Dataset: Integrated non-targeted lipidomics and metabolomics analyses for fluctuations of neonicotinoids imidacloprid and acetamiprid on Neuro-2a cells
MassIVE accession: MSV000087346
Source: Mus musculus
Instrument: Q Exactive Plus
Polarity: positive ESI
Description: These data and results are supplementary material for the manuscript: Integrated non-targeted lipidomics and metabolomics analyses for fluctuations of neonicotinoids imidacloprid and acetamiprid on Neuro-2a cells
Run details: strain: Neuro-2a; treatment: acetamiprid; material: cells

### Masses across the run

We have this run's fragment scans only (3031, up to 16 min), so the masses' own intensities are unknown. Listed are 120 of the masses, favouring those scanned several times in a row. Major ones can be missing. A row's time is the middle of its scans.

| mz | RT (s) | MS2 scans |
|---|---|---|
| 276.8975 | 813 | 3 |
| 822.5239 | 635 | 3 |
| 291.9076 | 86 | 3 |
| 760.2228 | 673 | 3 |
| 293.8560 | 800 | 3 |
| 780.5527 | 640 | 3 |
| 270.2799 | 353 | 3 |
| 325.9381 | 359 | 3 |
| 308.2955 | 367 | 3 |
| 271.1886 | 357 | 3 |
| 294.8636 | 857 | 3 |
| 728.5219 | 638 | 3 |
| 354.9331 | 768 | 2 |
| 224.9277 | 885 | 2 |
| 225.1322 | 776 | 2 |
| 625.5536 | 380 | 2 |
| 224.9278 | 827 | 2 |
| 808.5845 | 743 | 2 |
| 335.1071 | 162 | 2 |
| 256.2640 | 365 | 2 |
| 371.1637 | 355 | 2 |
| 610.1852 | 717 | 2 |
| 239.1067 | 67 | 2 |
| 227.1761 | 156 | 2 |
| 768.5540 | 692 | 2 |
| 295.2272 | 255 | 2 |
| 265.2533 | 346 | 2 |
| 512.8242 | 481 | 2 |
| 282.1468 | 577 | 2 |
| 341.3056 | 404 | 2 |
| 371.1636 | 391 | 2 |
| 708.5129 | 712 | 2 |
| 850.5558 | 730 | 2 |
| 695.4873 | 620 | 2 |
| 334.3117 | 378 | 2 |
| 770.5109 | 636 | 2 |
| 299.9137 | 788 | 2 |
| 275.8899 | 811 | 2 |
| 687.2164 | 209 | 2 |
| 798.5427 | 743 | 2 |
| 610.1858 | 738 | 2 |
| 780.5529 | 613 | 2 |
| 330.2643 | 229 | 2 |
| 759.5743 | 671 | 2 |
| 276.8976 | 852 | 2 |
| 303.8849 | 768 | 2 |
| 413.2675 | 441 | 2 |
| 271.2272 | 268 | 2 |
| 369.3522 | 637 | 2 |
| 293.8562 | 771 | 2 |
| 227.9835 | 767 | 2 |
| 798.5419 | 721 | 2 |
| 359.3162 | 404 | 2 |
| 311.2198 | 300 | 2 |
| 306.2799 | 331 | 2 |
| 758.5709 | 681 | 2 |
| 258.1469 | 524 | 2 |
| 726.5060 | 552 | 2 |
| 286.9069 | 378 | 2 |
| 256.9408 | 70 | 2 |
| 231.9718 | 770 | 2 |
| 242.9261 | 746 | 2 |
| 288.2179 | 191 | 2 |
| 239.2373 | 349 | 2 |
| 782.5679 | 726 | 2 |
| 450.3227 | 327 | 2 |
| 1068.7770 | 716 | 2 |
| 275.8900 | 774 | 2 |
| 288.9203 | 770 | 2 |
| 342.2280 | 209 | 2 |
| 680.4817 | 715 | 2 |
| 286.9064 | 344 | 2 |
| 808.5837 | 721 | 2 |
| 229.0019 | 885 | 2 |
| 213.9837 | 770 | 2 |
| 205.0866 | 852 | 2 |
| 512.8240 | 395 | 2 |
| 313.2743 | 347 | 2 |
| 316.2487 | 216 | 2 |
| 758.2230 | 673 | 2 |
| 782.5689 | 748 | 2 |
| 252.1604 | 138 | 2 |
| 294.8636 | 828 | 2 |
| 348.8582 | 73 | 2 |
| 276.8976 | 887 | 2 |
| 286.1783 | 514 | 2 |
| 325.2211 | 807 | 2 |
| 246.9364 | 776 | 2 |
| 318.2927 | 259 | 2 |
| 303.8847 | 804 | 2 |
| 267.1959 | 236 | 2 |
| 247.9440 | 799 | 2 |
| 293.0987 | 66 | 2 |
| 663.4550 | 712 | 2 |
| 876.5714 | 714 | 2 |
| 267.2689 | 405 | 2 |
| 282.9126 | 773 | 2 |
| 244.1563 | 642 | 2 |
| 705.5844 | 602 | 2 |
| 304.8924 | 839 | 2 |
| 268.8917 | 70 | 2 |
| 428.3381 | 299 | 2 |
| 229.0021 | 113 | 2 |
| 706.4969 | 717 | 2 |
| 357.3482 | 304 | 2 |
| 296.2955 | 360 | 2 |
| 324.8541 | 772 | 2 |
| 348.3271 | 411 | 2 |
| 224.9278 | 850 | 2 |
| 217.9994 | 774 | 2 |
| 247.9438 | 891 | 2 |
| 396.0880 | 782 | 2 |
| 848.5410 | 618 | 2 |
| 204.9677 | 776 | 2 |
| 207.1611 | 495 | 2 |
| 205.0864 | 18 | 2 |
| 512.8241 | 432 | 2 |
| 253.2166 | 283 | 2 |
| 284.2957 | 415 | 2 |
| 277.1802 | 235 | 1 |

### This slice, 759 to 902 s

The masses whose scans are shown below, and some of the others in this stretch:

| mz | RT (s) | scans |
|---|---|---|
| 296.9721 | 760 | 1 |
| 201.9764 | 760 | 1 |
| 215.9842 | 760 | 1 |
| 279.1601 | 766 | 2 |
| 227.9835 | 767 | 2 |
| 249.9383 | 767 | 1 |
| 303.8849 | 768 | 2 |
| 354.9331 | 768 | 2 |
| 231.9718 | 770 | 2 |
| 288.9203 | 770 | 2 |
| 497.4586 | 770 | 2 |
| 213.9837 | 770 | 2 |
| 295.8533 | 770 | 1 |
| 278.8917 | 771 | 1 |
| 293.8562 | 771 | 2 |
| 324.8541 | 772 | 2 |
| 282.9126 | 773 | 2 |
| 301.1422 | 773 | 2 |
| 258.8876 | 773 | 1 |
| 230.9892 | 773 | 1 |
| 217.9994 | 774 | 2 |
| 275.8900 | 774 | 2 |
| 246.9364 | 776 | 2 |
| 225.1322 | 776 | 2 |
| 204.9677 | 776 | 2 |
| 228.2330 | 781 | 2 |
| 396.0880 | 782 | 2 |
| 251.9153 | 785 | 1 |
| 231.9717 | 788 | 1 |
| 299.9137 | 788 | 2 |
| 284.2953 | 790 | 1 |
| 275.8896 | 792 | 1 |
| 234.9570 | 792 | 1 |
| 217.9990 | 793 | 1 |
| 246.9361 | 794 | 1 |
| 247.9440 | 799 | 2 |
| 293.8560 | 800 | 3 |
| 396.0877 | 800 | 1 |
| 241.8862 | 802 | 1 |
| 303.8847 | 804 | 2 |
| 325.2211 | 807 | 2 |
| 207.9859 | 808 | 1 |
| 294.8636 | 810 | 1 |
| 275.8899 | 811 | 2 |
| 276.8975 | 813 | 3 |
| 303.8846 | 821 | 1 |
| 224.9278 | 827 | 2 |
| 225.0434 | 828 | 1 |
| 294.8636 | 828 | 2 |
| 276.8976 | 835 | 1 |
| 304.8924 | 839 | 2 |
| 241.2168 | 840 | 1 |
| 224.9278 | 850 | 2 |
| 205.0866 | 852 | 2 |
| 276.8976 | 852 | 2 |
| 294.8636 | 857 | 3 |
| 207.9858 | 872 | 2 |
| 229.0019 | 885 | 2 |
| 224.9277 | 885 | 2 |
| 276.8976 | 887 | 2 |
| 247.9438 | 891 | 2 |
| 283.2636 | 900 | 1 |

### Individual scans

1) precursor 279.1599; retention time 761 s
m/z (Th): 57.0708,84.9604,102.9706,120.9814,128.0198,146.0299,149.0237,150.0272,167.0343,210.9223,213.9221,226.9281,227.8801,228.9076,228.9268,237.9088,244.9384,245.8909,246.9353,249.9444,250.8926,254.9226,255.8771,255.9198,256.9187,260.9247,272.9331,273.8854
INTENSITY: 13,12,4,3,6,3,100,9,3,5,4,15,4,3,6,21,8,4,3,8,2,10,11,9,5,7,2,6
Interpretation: Likely formula C16H22O4 ([M+H]+, ion C16H23O4+). Class: Benzene and substituted derivatives.
Fragment ions:
- 149.0237 = C8H5O3+
- 57.0708 = C4H9+
Possible structures for C16H22O4 [M+H]+ (probability):
- 10% Octyl hydrogen phthalate, CCCCCCCCOC(=O)c1ccccc1C(=O)O
- 5% Dibutyl phthalate, CCCCOC(=O)c1ccccc1C(=O)OCCCC
- 5% Diisobutyl phthalate, CC(C)COC(=O)c1ccccc1C(=O)OCC(C)C
- 80% none of these

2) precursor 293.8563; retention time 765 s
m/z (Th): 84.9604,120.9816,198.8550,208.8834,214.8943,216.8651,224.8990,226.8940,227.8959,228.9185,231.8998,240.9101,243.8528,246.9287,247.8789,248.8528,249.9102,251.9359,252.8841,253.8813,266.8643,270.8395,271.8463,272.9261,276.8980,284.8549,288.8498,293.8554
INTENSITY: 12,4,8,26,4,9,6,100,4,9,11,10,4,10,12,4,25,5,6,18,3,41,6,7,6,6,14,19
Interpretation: Likely inorganic or metal-containing ion.

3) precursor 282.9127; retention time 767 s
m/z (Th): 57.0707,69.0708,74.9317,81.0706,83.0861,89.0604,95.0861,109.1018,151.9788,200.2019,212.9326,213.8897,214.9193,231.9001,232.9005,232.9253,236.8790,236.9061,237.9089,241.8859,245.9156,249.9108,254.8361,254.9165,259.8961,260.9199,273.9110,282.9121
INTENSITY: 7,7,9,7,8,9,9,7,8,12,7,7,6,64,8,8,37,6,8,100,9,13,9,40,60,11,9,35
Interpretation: Likely inorganic or metal-containing ion.

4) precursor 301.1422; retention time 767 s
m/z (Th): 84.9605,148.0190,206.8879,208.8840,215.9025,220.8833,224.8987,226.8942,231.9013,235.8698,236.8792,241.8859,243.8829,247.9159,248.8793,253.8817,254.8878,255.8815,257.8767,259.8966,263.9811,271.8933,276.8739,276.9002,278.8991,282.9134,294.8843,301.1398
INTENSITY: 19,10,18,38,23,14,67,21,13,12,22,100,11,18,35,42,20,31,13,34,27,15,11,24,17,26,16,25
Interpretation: Best ion formula, uncertain: C16H22NaO4+. Another ion of the same compound would help confirm this. Much of the strong signal is not assigned to this ion.

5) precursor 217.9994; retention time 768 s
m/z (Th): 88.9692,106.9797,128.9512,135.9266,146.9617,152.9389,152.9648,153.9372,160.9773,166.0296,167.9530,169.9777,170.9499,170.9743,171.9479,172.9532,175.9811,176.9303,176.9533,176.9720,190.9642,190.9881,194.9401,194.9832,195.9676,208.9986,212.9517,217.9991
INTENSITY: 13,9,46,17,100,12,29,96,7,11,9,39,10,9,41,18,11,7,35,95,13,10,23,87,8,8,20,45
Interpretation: Likely inorganic or metal-containing ion.

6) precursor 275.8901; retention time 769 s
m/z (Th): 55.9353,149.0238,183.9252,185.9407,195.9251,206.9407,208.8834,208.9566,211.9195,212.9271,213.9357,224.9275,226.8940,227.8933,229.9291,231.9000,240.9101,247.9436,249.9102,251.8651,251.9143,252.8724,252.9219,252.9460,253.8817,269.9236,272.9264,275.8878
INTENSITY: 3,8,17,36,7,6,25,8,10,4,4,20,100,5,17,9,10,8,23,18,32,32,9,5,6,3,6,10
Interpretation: Likely inorganic or metal-containing ion.

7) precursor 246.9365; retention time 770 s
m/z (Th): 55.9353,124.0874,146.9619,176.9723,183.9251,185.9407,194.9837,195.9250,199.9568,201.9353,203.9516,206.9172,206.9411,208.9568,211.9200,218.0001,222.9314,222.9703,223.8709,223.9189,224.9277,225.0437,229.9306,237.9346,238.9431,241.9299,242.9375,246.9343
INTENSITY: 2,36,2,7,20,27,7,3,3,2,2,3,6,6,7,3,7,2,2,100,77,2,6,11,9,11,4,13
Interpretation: Likely inorganic or metal-containing ion.

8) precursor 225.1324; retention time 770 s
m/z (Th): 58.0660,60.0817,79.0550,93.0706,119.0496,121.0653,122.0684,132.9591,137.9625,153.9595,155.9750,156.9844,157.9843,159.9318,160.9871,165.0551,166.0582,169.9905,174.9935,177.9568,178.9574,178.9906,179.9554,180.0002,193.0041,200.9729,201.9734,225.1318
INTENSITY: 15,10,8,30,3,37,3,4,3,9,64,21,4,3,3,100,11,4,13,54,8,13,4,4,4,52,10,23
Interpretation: Best ion formula, uncertain: C12H18NO3+. What was isolated is the M+1 isotope of that ion.

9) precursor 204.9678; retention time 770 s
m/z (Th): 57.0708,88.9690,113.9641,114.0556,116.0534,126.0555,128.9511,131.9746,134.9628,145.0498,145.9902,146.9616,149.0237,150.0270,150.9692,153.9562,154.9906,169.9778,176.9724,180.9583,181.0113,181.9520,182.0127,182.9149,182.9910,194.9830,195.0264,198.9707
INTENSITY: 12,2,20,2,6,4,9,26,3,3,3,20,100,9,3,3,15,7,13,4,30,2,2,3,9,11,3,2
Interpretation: Likely inorganic or metal-containing ion.

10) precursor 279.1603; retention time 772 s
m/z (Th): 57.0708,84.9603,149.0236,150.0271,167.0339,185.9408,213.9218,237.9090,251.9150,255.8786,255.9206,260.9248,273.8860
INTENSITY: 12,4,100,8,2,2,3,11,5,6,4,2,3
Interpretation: Likely formula C16H22O4 ([M+H]+, ion C16H23O4+).
Fragment ions:
- 149.0236 = C8H5O3+
- 57.0708 = C4H9+
Possible structures for C16H22O4 [M+H]+ (probability):
- 20% Dibutyl phthalate, CCCCOC(=O)c1ccccc1C(=O)OCCCC
- 11% Diisobutyl phthalate, CC(C)COC(=O)c1ccccc1C(=O)OCC(C)C
- 5% Octyl hydrogen phthalate, CCCCCCCCOC(=O)c1ccccc1C(=O)O
- 64% none of these

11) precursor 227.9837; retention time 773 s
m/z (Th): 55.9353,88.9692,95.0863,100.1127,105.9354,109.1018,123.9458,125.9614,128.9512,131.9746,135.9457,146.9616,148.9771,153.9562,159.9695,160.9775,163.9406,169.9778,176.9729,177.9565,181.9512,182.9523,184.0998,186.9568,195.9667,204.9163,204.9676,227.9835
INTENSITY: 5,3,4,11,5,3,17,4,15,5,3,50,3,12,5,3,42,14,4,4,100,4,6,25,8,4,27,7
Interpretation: Likely inorganic or metal-containing ion.

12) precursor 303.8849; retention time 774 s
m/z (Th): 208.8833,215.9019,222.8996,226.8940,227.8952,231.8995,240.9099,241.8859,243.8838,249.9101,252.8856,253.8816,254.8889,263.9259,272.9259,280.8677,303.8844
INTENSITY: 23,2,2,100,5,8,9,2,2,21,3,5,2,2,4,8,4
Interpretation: Likely inorganic or metal-containing ion.

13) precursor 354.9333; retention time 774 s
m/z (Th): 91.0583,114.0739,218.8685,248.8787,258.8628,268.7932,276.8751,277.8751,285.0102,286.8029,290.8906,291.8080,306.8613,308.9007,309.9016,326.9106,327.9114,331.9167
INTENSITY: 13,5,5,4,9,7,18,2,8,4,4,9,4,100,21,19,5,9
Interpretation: Likely inorganic or metal-containing ion.

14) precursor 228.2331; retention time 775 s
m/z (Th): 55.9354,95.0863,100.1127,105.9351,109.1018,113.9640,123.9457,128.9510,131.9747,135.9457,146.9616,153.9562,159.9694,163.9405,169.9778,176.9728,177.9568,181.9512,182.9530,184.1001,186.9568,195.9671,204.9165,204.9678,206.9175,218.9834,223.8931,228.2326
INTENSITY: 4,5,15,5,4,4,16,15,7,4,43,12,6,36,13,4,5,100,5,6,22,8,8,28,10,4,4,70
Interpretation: Best ion formula, uncertain: C14H30NO+. This spectrum alone may not be enough to confirm it. Much of the strong signal is not assigned to this ion.

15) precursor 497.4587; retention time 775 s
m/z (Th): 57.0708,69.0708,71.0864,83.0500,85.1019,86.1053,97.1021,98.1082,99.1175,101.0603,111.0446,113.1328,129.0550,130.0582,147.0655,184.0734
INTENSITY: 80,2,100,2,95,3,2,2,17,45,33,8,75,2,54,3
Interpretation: Best ion formula, uncertain: C31H61O4+. Class: Fatty Acyls. A better scan would help confirm this.
Fragment ions:
- 147.0655 = C6H11O4+
- 129.0550 = C6H9O3+
- 113.1328 = C8H17+
- 111.0446 = C6H7O2+
- 101.0603 = C5H9O2+
- 99.1175 = C7H15+
- 85.1019 = C6H13+
- 71.0864 = C5H11+
- 57.0708 = C4H9+

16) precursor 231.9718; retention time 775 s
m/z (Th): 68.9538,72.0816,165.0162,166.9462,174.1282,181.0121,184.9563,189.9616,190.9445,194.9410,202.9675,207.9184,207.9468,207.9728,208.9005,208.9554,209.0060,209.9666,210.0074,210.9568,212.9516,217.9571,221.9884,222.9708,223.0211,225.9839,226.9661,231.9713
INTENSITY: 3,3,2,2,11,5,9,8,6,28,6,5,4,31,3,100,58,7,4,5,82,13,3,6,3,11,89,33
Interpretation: Likely inorganic or metal-containing ion.

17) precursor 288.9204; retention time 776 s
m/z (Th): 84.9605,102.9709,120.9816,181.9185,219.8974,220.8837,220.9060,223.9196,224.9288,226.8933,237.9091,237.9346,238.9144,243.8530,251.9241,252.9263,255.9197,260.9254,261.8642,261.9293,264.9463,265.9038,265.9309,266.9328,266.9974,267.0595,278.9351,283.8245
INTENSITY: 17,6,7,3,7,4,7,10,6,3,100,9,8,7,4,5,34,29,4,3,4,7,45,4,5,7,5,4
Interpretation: Likely inorganic or metal-containing ion.

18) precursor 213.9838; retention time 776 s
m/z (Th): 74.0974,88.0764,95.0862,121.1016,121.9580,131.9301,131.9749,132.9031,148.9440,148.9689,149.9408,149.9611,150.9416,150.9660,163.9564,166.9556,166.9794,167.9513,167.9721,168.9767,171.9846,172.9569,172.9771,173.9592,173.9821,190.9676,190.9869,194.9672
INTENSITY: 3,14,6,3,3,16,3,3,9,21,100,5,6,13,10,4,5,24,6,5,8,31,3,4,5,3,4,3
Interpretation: Likely inorganic or metal-containing ion.

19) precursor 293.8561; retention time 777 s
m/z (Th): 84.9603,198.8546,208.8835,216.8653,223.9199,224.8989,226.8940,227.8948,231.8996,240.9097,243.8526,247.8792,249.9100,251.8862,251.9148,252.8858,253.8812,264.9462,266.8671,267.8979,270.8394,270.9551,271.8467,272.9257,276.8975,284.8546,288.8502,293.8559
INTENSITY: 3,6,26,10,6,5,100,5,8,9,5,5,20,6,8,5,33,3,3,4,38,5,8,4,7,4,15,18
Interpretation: Likely inorganic or metal-containing ion.

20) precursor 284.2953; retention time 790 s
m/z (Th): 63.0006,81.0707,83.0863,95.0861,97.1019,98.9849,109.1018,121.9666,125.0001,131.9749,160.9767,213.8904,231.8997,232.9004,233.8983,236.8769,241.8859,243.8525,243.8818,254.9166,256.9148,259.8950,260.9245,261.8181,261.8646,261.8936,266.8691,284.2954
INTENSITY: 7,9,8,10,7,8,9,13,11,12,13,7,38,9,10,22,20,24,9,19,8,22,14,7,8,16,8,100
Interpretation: Best ion formula, uncertain: C18H38NO+. Much of the strong signal is not assigned to this ion.

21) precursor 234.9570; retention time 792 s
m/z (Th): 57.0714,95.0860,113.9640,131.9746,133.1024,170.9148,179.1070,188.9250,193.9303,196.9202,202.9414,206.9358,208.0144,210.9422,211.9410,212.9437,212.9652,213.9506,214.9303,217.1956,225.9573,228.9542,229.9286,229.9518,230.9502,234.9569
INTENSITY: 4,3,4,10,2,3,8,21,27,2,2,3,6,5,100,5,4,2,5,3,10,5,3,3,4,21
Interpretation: Likely inorganic or metal-containing ion.

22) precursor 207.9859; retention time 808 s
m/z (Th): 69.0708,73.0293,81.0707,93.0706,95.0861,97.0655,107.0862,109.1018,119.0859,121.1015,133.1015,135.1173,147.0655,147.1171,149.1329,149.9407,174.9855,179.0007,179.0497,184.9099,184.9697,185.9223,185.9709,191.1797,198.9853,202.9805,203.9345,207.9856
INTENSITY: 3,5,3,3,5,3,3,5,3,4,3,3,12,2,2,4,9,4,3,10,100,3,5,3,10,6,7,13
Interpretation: Unassigned.

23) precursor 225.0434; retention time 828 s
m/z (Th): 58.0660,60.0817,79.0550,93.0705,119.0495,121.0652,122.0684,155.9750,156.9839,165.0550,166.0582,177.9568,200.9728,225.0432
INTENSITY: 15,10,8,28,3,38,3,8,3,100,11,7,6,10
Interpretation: Low-mass fragments fit 121.0652 C8H9O+, 93.0705 C7H9+, 79.0550 C6H7+.

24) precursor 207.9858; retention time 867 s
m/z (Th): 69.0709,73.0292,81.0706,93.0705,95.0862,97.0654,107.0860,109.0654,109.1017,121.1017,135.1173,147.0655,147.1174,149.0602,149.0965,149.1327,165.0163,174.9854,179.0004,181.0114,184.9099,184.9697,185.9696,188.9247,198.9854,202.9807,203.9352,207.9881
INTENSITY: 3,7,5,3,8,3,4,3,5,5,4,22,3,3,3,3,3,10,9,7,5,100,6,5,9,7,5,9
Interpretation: Unassigned.

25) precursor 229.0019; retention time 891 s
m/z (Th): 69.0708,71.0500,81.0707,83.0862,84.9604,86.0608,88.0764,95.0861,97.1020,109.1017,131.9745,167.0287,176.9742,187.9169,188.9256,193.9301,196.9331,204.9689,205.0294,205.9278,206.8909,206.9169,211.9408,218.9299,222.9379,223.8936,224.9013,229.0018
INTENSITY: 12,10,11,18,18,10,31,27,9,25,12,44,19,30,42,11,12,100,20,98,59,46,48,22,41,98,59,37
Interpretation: Likely inorganic or metal-containing ion.

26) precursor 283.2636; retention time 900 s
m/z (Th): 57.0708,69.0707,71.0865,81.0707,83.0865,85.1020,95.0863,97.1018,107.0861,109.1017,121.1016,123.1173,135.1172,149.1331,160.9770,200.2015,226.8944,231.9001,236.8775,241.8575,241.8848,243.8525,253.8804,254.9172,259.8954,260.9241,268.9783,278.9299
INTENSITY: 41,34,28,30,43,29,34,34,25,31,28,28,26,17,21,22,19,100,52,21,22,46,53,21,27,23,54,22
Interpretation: Best ion formula, uncertain: C18H35O2+.

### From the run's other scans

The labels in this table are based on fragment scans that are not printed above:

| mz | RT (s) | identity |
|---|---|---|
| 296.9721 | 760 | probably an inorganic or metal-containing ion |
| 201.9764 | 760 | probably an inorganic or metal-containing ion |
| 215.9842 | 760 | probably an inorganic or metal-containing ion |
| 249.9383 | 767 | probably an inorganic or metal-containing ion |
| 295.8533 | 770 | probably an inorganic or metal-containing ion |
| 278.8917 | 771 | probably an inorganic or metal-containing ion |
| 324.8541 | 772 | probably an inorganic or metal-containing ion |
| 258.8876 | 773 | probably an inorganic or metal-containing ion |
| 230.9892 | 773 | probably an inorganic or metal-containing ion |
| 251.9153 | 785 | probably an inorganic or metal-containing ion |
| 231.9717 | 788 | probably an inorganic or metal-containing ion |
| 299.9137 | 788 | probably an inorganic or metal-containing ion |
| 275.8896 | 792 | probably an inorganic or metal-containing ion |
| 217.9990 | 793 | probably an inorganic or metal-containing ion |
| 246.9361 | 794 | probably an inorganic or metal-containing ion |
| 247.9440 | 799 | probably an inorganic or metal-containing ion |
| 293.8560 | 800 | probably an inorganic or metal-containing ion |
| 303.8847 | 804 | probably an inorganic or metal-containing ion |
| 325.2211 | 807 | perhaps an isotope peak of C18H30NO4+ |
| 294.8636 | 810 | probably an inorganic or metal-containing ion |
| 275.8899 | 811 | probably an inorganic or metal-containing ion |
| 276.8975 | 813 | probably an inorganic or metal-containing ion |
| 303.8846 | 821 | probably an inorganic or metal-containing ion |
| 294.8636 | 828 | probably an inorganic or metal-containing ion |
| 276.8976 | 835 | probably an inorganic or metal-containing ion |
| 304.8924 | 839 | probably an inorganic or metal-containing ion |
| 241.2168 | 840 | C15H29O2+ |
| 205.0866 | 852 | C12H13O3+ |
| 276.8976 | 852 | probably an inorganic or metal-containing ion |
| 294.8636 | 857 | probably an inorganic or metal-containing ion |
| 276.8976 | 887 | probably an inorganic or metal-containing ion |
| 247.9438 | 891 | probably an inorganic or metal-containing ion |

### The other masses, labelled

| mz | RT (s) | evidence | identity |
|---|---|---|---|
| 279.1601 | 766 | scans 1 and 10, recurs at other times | probably C16H22O4 [M+H]+ (perhaps background, or a peak's tail) |
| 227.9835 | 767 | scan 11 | probably an inorganic or metal-containing ion |
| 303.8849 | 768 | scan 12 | probably an inorganic or metal-containing ion |
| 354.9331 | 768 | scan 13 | probably an inorganic or metal-containing ion |
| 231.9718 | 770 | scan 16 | probably an inorganic or metal-containing ion |
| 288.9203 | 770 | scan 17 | probably an inorganic or metal-containing ion |
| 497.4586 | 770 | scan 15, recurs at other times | tentatively C31H61O4+ (perhaps background, or a peak's tail) |
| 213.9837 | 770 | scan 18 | probably an inorganic or metal-containing ion |
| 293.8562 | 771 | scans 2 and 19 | probably an inorganic or metal-containing ion |
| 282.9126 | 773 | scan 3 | probably an inorganic or metal-containing ion |
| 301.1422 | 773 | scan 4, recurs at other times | tentatively C16H22NaO4+ (the spectrum may be mixed) (perhaps background, or a peak's tail) |
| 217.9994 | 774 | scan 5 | probably an inorganic or metal-containing ion |
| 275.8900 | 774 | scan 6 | probably an inorganic or metal-containing ion |
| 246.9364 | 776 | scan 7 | probably an inorganic or metal-containing ion |
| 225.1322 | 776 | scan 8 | perhaps an isotope peak of C12H18NO3+ |
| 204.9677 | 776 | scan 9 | probably an inorganic or metal-containing ion |
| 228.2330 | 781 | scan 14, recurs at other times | tentatively C14H30NO+ (the spectrum may be mixed) (perhaps background, or a peak's tail) |
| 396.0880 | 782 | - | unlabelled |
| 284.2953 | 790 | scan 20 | tentatively C18H38NO+ (the spectrum may be mixed) |
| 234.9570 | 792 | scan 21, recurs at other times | probably an inorganic or metal-containing ion (perhaps background, or a peak's tail) |
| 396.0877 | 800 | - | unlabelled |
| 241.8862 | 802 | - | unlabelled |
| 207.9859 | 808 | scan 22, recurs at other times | unlabelled (perhaps background, or a peak's tail) |
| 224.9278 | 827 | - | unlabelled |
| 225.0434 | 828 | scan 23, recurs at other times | unlabelled (perhaps background, or a peak's tail) |
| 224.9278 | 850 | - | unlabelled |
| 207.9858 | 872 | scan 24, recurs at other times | unlabelled (perhaps background, or a peak's tail) |
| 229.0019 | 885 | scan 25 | probably an inorganic or metal-containing ion |
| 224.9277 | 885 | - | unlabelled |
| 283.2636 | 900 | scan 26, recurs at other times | tentatively C18H35O2+ (perhaps background, or a peak's tail) |